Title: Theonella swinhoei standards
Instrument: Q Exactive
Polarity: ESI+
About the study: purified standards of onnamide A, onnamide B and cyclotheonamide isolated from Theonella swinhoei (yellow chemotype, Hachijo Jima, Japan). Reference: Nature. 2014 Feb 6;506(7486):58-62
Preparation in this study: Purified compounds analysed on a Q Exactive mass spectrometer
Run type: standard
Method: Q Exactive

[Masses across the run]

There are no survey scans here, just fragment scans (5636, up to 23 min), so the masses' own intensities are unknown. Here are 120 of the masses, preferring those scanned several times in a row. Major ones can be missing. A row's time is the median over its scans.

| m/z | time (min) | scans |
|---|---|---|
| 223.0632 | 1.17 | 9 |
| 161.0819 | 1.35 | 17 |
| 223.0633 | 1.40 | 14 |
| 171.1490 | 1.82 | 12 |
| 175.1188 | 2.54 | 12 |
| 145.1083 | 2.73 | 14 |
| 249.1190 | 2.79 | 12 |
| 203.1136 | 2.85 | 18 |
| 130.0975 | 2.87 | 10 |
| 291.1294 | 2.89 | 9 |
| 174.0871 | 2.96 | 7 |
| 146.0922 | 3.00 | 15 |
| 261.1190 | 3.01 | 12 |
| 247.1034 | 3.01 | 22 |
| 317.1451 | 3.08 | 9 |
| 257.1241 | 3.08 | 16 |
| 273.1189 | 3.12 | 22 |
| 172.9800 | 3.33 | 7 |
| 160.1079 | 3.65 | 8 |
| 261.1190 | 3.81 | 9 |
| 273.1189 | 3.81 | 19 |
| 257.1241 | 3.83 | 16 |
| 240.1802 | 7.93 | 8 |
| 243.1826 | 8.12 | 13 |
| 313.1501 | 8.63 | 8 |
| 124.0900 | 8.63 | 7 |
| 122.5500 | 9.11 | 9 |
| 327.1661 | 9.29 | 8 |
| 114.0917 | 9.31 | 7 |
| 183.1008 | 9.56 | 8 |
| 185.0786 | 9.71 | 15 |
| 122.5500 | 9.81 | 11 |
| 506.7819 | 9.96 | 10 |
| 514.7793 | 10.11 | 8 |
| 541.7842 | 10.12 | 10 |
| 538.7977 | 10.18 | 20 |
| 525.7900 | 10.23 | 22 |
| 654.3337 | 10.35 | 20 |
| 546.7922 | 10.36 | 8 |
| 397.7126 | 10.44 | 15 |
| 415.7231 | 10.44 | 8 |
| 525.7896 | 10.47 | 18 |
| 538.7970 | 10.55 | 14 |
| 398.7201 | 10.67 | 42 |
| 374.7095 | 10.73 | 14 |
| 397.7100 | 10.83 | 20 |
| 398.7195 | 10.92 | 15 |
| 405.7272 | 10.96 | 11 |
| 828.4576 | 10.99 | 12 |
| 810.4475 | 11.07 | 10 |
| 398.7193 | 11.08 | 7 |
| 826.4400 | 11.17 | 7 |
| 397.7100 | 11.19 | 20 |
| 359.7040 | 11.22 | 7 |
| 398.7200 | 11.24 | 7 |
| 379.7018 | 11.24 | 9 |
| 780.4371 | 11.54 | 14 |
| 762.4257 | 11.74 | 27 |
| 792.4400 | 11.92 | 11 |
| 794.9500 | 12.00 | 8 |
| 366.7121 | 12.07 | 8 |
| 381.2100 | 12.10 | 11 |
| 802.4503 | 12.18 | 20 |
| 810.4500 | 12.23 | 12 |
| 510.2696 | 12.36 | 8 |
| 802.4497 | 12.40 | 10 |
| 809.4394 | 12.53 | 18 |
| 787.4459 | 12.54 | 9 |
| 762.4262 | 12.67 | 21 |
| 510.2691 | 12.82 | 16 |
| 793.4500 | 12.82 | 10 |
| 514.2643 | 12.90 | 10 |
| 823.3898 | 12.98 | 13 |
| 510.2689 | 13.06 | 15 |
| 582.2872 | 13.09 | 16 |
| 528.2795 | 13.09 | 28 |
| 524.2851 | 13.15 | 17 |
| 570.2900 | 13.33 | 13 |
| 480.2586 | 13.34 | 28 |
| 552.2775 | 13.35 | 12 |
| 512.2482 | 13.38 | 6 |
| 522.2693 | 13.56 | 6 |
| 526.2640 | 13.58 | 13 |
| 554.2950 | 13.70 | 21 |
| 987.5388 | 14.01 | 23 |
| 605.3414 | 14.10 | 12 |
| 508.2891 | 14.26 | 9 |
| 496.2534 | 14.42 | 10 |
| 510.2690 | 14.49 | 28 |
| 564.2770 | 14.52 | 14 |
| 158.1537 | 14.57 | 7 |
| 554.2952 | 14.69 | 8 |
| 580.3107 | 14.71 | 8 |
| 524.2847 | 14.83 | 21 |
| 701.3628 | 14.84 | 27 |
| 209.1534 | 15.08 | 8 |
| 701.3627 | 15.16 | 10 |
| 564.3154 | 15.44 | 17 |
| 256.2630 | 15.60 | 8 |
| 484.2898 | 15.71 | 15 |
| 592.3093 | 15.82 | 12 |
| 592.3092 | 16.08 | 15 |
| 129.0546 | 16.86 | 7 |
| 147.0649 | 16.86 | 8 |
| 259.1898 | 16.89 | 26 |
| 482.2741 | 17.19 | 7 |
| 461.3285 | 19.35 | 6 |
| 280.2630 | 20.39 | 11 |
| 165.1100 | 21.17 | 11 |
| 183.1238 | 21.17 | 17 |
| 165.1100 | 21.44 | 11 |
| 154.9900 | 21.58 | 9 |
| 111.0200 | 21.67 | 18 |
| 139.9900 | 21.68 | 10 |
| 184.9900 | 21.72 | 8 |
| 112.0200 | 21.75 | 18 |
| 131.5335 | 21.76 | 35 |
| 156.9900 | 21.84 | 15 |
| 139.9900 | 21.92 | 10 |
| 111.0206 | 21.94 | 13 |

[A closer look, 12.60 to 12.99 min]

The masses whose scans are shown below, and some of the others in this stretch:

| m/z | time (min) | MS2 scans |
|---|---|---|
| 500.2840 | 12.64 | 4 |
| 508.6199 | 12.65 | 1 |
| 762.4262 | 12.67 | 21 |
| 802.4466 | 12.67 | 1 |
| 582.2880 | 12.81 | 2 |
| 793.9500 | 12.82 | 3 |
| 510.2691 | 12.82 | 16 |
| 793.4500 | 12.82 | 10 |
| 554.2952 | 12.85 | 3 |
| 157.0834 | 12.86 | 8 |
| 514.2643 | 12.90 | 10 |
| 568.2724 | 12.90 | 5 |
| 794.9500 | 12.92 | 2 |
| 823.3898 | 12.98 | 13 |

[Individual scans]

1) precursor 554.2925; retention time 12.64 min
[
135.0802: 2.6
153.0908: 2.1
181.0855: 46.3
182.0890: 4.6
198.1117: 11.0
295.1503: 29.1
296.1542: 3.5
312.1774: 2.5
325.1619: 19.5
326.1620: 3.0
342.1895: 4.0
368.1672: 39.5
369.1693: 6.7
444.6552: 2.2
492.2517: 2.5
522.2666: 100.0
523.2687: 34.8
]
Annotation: [M+Na]+ of C26H45NO10; best candidate, uncertain: C=C1CC(OC)(C(O)C(=O)NC2OCOC3C2OC(CC(COC)OC)C(C)(C)C3OC)OC(C)C1C.
Fragment ions:
  m/z 181.0855 C10H13O3+
  m/z 295.1503 C23H19+
  m/z 325.1619 C15H26NaO6+
  m/z 342.1895 C15H29NNaO6+
  m/z 368.1672 C16H27NNaO7+ loss of C10H18O3
  m/z 522.2666 C25H41NNaO9+ loss of CH4O
Structure candidates for C26H45NO10 [M+Na]+, most likely first:
  C=C1CC(OC)(C(O)C(=O)NC2OCOC3C2OC(CC(COC)OC)C(C)(C)C3OC)OC(C)C1C: 0.58
  none of these: 0.42

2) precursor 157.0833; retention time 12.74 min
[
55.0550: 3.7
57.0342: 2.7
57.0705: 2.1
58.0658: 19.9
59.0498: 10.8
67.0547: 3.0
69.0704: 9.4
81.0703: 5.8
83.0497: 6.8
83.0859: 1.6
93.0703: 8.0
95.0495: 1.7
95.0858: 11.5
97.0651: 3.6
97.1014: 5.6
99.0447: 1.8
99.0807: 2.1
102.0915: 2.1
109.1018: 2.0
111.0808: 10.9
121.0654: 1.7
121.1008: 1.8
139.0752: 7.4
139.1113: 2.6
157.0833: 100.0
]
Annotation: Best ion formula, uncertain: C6H14NaO3+. This spectrum alone may not be enough to confirm it.

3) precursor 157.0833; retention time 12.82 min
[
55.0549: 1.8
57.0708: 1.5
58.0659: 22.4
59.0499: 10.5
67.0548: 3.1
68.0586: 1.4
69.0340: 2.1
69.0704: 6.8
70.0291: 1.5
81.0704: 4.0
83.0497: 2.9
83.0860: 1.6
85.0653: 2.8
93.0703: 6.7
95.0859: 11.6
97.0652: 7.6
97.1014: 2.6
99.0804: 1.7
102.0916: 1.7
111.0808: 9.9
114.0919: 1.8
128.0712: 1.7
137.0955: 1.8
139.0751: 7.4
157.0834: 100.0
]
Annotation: Small ions: 128.0712 C6H10NO2+, 85.0653 C5H9O+, 83.0497 C5H7O+, 59.0499 C3H7O+.

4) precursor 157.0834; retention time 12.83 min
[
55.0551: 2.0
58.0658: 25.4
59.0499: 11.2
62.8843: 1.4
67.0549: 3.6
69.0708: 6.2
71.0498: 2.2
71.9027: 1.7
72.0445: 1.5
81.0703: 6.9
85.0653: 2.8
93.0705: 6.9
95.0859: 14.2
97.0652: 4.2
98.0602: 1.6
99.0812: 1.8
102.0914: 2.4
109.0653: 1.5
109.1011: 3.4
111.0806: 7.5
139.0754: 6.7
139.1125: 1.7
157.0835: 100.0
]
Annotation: Best ion formula, uncertain: C6H14NaO3+. This spectrum alone may not be enough to confirm it.

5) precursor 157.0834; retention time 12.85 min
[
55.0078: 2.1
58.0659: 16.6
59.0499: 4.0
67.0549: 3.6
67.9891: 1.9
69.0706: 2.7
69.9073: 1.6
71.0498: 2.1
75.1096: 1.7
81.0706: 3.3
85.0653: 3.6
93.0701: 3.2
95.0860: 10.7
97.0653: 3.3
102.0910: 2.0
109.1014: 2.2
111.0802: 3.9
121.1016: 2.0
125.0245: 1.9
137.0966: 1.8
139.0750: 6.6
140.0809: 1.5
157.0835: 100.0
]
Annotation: Small ions: 85.0653 C5H9O+, 59.0499 C3H7O+.

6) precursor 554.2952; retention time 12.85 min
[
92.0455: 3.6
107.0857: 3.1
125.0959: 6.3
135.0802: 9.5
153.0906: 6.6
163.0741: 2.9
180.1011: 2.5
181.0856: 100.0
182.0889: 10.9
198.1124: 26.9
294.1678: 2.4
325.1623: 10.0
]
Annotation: Best ion formula, uncertain: C28H44NO10+.
Fragment ions:
  m/z 125.0959 C8H13O+
  m/z 135.0802 C9H11O+
  m/z 153.0906 C9H13O2+
  m/z 181.0856 C10H13O3+
  m/z 198.1124 C10H16NO3+
Structure candidates for C28H43NO10 [M+H]+, most likely first:
  C=C1CC(OC)(C(O)C(=O)NC2OCOC3C2OC(CC2CC(C)=CC(=O)O2)C(C)(C)C3OC)OC(C)C1C (in silico): 0.12
  C=C1CC(OC)(C(O)C(=O)NC2OCOC3C2OC(CC=CC=CC(=O)OC)C(C)(C)C3OC)OC(C)C1C (in silico): 0.03
  none of these: 0.85

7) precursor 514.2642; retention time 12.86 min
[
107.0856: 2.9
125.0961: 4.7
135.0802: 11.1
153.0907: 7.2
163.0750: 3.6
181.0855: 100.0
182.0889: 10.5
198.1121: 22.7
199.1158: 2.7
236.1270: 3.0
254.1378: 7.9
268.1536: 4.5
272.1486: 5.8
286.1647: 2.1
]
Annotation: Composition C25H40NO10+; not identified further.
Fragment ions:
  m/z 125.0961 C8H13O+
  m/z 135.0802 C9H11O+
  m/z 153.0907 C9H13O2+
  m/z 181.0855 C10H13O3+
  m/z 198.1121 C10H16NO3+

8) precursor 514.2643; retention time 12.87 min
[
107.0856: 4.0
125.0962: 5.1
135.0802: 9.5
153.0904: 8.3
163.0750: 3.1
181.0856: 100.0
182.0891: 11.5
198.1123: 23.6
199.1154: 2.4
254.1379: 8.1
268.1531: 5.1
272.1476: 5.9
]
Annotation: Composition C25H40NO10+; not identified further.
Fragment ions:
  m/z 107.0856 C8H11+
  m/z 125.0962 C8H13O+
  m/z 135.0802 C9H11O+
  m/z 181.0856 C10H13O3+
  m/z 198.1123 C10H16NO3+

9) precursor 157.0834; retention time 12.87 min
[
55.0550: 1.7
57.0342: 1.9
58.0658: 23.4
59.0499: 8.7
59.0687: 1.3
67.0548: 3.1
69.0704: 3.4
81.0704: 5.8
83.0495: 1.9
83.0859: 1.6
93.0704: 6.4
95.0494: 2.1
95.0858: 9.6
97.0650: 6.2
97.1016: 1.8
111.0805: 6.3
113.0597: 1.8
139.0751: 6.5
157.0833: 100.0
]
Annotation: Small ions: 83.0495 C5H7O+, 59.0499 C3H7O+.

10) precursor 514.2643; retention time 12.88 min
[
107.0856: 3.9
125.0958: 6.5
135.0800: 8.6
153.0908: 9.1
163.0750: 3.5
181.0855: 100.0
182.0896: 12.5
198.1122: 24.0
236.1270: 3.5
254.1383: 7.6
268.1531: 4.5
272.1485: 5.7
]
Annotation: Composition C25H40NO10+; not identified further.
Fragment ions:
  m/z 125.0958 C8H13O+
  m/z 135.0800 C9H11O+
  m/z 153.0908 C9H13O2+
  m/z 181.0855 C10H13O3+
  m/z 198.1122 C10H16NO3+
  m/z 254.1383 C13H20NO4+

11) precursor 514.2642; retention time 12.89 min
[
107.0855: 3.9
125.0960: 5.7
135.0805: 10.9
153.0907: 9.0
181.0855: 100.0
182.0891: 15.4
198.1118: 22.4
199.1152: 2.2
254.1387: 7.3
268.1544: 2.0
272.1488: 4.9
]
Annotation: Composition C25H40NO10+; not identified further.
Fragment ions:
  m/z 125.0960 C8H13O+
  m/z 135.0805 C9H11O+
  m/z 153.0907 C9H13O2+
  m/z 181.0855 C10H13O3+
  m/z 254.1387 C13H20NO4+
  m/z 272.1488 C13H22NO5+

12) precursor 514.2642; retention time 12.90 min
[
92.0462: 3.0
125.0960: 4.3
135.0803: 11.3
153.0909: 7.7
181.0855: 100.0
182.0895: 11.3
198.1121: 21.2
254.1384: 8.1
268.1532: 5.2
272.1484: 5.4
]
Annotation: Composition C25H40NO10+; not identified further.
Fragment ions:
  m/z 125.0960 C8H13O+
  m/z 135.0803 C9H11O+
  m/z 153.0909 C9H13O2+
  m/z 181.0855 C10H13O3+
  m/z 198.1121 C10H16NO3+
  m/z 254.1384 C13H20NO4+

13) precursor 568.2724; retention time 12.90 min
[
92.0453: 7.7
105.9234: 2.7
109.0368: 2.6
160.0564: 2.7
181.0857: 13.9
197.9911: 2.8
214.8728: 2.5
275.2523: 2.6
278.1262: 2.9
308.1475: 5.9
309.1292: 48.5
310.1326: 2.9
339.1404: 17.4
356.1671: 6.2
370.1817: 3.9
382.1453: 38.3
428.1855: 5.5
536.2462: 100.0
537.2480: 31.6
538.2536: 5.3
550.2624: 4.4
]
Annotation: Ion C26H43NNaO11+, likely [M+Na]+ of C26H43NO11; structure open. Class: Pyranodioxins.
Fragment ions:
  m/z 181.0857 C10H13O3+
  m/z 308.1475 C14H23NNaO5+
  m/z 309.1292 C23H17O+
  m/z 536.2462 C25H39NNaO10+ loss of CH4O
  m/z 550.2624 C26H41NNaO10+ loss of H2O

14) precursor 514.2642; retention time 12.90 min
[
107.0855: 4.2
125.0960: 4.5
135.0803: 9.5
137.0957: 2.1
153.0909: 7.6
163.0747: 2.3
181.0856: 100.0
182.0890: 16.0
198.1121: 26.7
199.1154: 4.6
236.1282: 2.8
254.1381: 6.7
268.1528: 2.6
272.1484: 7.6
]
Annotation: Composition C25H40NO10+; not identified further.
Fragment ions:
  m/z 107.0855 C8H11+
  m/z 125.0960 C8H13O+
  m/z 135.0803 C9H11O+
  m/z 153.0909 C9H13O2+
  m/z 181.0856 C10H13O3+
  m/z 198.1121 C10H16NO3+

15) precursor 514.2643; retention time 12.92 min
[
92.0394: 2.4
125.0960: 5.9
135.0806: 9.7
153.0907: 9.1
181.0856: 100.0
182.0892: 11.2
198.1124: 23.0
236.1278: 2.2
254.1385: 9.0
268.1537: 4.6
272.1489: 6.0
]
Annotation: Composition C25H40NO10+; not identified further.
Fragment ions:
  m/z 125.0960 C8H13O+
  m/z 135.0806 C9H11O+
  m/z 153.0907 C9H13O2+
  m/z 181.0856 C10H13O3+
  m/z 198.1124 C10H16NO3+
  m/z 254.1385 C13H20NO4+
  m/z 272.1489 C13H22NO5+

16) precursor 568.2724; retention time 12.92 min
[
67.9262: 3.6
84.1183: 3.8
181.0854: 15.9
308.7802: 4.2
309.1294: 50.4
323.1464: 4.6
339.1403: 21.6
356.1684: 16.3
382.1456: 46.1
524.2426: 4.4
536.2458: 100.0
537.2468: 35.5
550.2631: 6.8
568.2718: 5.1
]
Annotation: Ion C26H43NNaO11+, likely [M+Na]+ of C26H43NO11; structure open.
Fragment ions:
  m/z 309.1294 C23H17O+
  m/z 323.1464 C15H24NaO6+
  m/z 356.1684 C15H27NNaO7+
  m/z 536.2458 C25H39NNaO10+ loss of CH4O
  m/z 550.2631 C26H41NNaO10+ loss of H2O
  m/z 568.2718 C26H43NNaO11+ (precursor)

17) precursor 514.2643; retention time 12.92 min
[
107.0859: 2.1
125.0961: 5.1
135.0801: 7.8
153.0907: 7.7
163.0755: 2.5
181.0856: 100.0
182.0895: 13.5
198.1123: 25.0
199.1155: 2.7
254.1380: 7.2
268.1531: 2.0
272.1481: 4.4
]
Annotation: Composition C25H40NO10+; not identified further.
Fragment ions:
  m/z 125.0961 C8H13O+
  m/z 135.0801 C9H11O+
  m/z 153.0907 C9H13O2+
  m/z 181.0856 C10H13O3+
  m/z 198.1123 C10H16NO3+

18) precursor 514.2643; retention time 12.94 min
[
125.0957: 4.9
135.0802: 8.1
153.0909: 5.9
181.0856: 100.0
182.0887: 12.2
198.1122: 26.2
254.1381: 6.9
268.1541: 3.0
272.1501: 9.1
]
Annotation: Composition C25H40NO10+; not identified further.
Fragment ions:
  m/z 125.0957 C8H13O+
  m/z 135.0802 C9H11O+
  m/z 153.0909 C9H13O2+
  m/z 181.0856 C10H13O3+
  m/z 198.1122 C10H16NO3+
  m/z 272.1501 C13H22NO5+

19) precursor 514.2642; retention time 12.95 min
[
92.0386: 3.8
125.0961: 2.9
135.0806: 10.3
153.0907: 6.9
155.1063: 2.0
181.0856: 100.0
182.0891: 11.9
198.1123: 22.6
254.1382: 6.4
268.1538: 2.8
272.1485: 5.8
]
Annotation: Composition C25H40NO10+; not identified further.
Fragment ions:
  m/z 135.0806 C9H11O+
  m/z 153.0907 C9H13O2+
  m/z 181.0856 C10H13O3+
  m/z 198.1123 C10H16NO3+
  m/z 254.1382 C13H20NO4+

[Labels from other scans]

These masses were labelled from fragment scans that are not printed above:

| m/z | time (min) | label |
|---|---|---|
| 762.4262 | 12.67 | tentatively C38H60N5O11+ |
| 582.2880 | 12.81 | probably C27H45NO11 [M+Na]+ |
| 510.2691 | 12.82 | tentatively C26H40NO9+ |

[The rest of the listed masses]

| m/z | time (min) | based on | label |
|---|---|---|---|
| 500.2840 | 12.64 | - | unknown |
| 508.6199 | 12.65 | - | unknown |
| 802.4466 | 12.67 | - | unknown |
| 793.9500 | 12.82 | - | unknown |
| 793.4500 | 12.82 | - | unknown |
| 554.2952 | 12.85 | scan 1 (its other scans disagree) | tentatively C=C1CC(OC)(C(O)C(=O)NC2OCOC3C2OC(CC(COC)OC)C(C)(C)C3OC)OC(C)C1C, C26H45NO10 [M+Na]+ |
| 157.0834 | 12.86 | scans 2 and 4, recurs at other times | tentatively C6H14NaO3+ (perhaps background, or a peak's tail) |
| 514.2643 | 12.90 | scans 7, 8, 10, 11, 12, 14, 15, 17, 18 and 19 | C25H40NO10+ |
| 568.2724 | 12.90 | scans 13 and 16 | probably C26H43NO11 [M+Na]+ |
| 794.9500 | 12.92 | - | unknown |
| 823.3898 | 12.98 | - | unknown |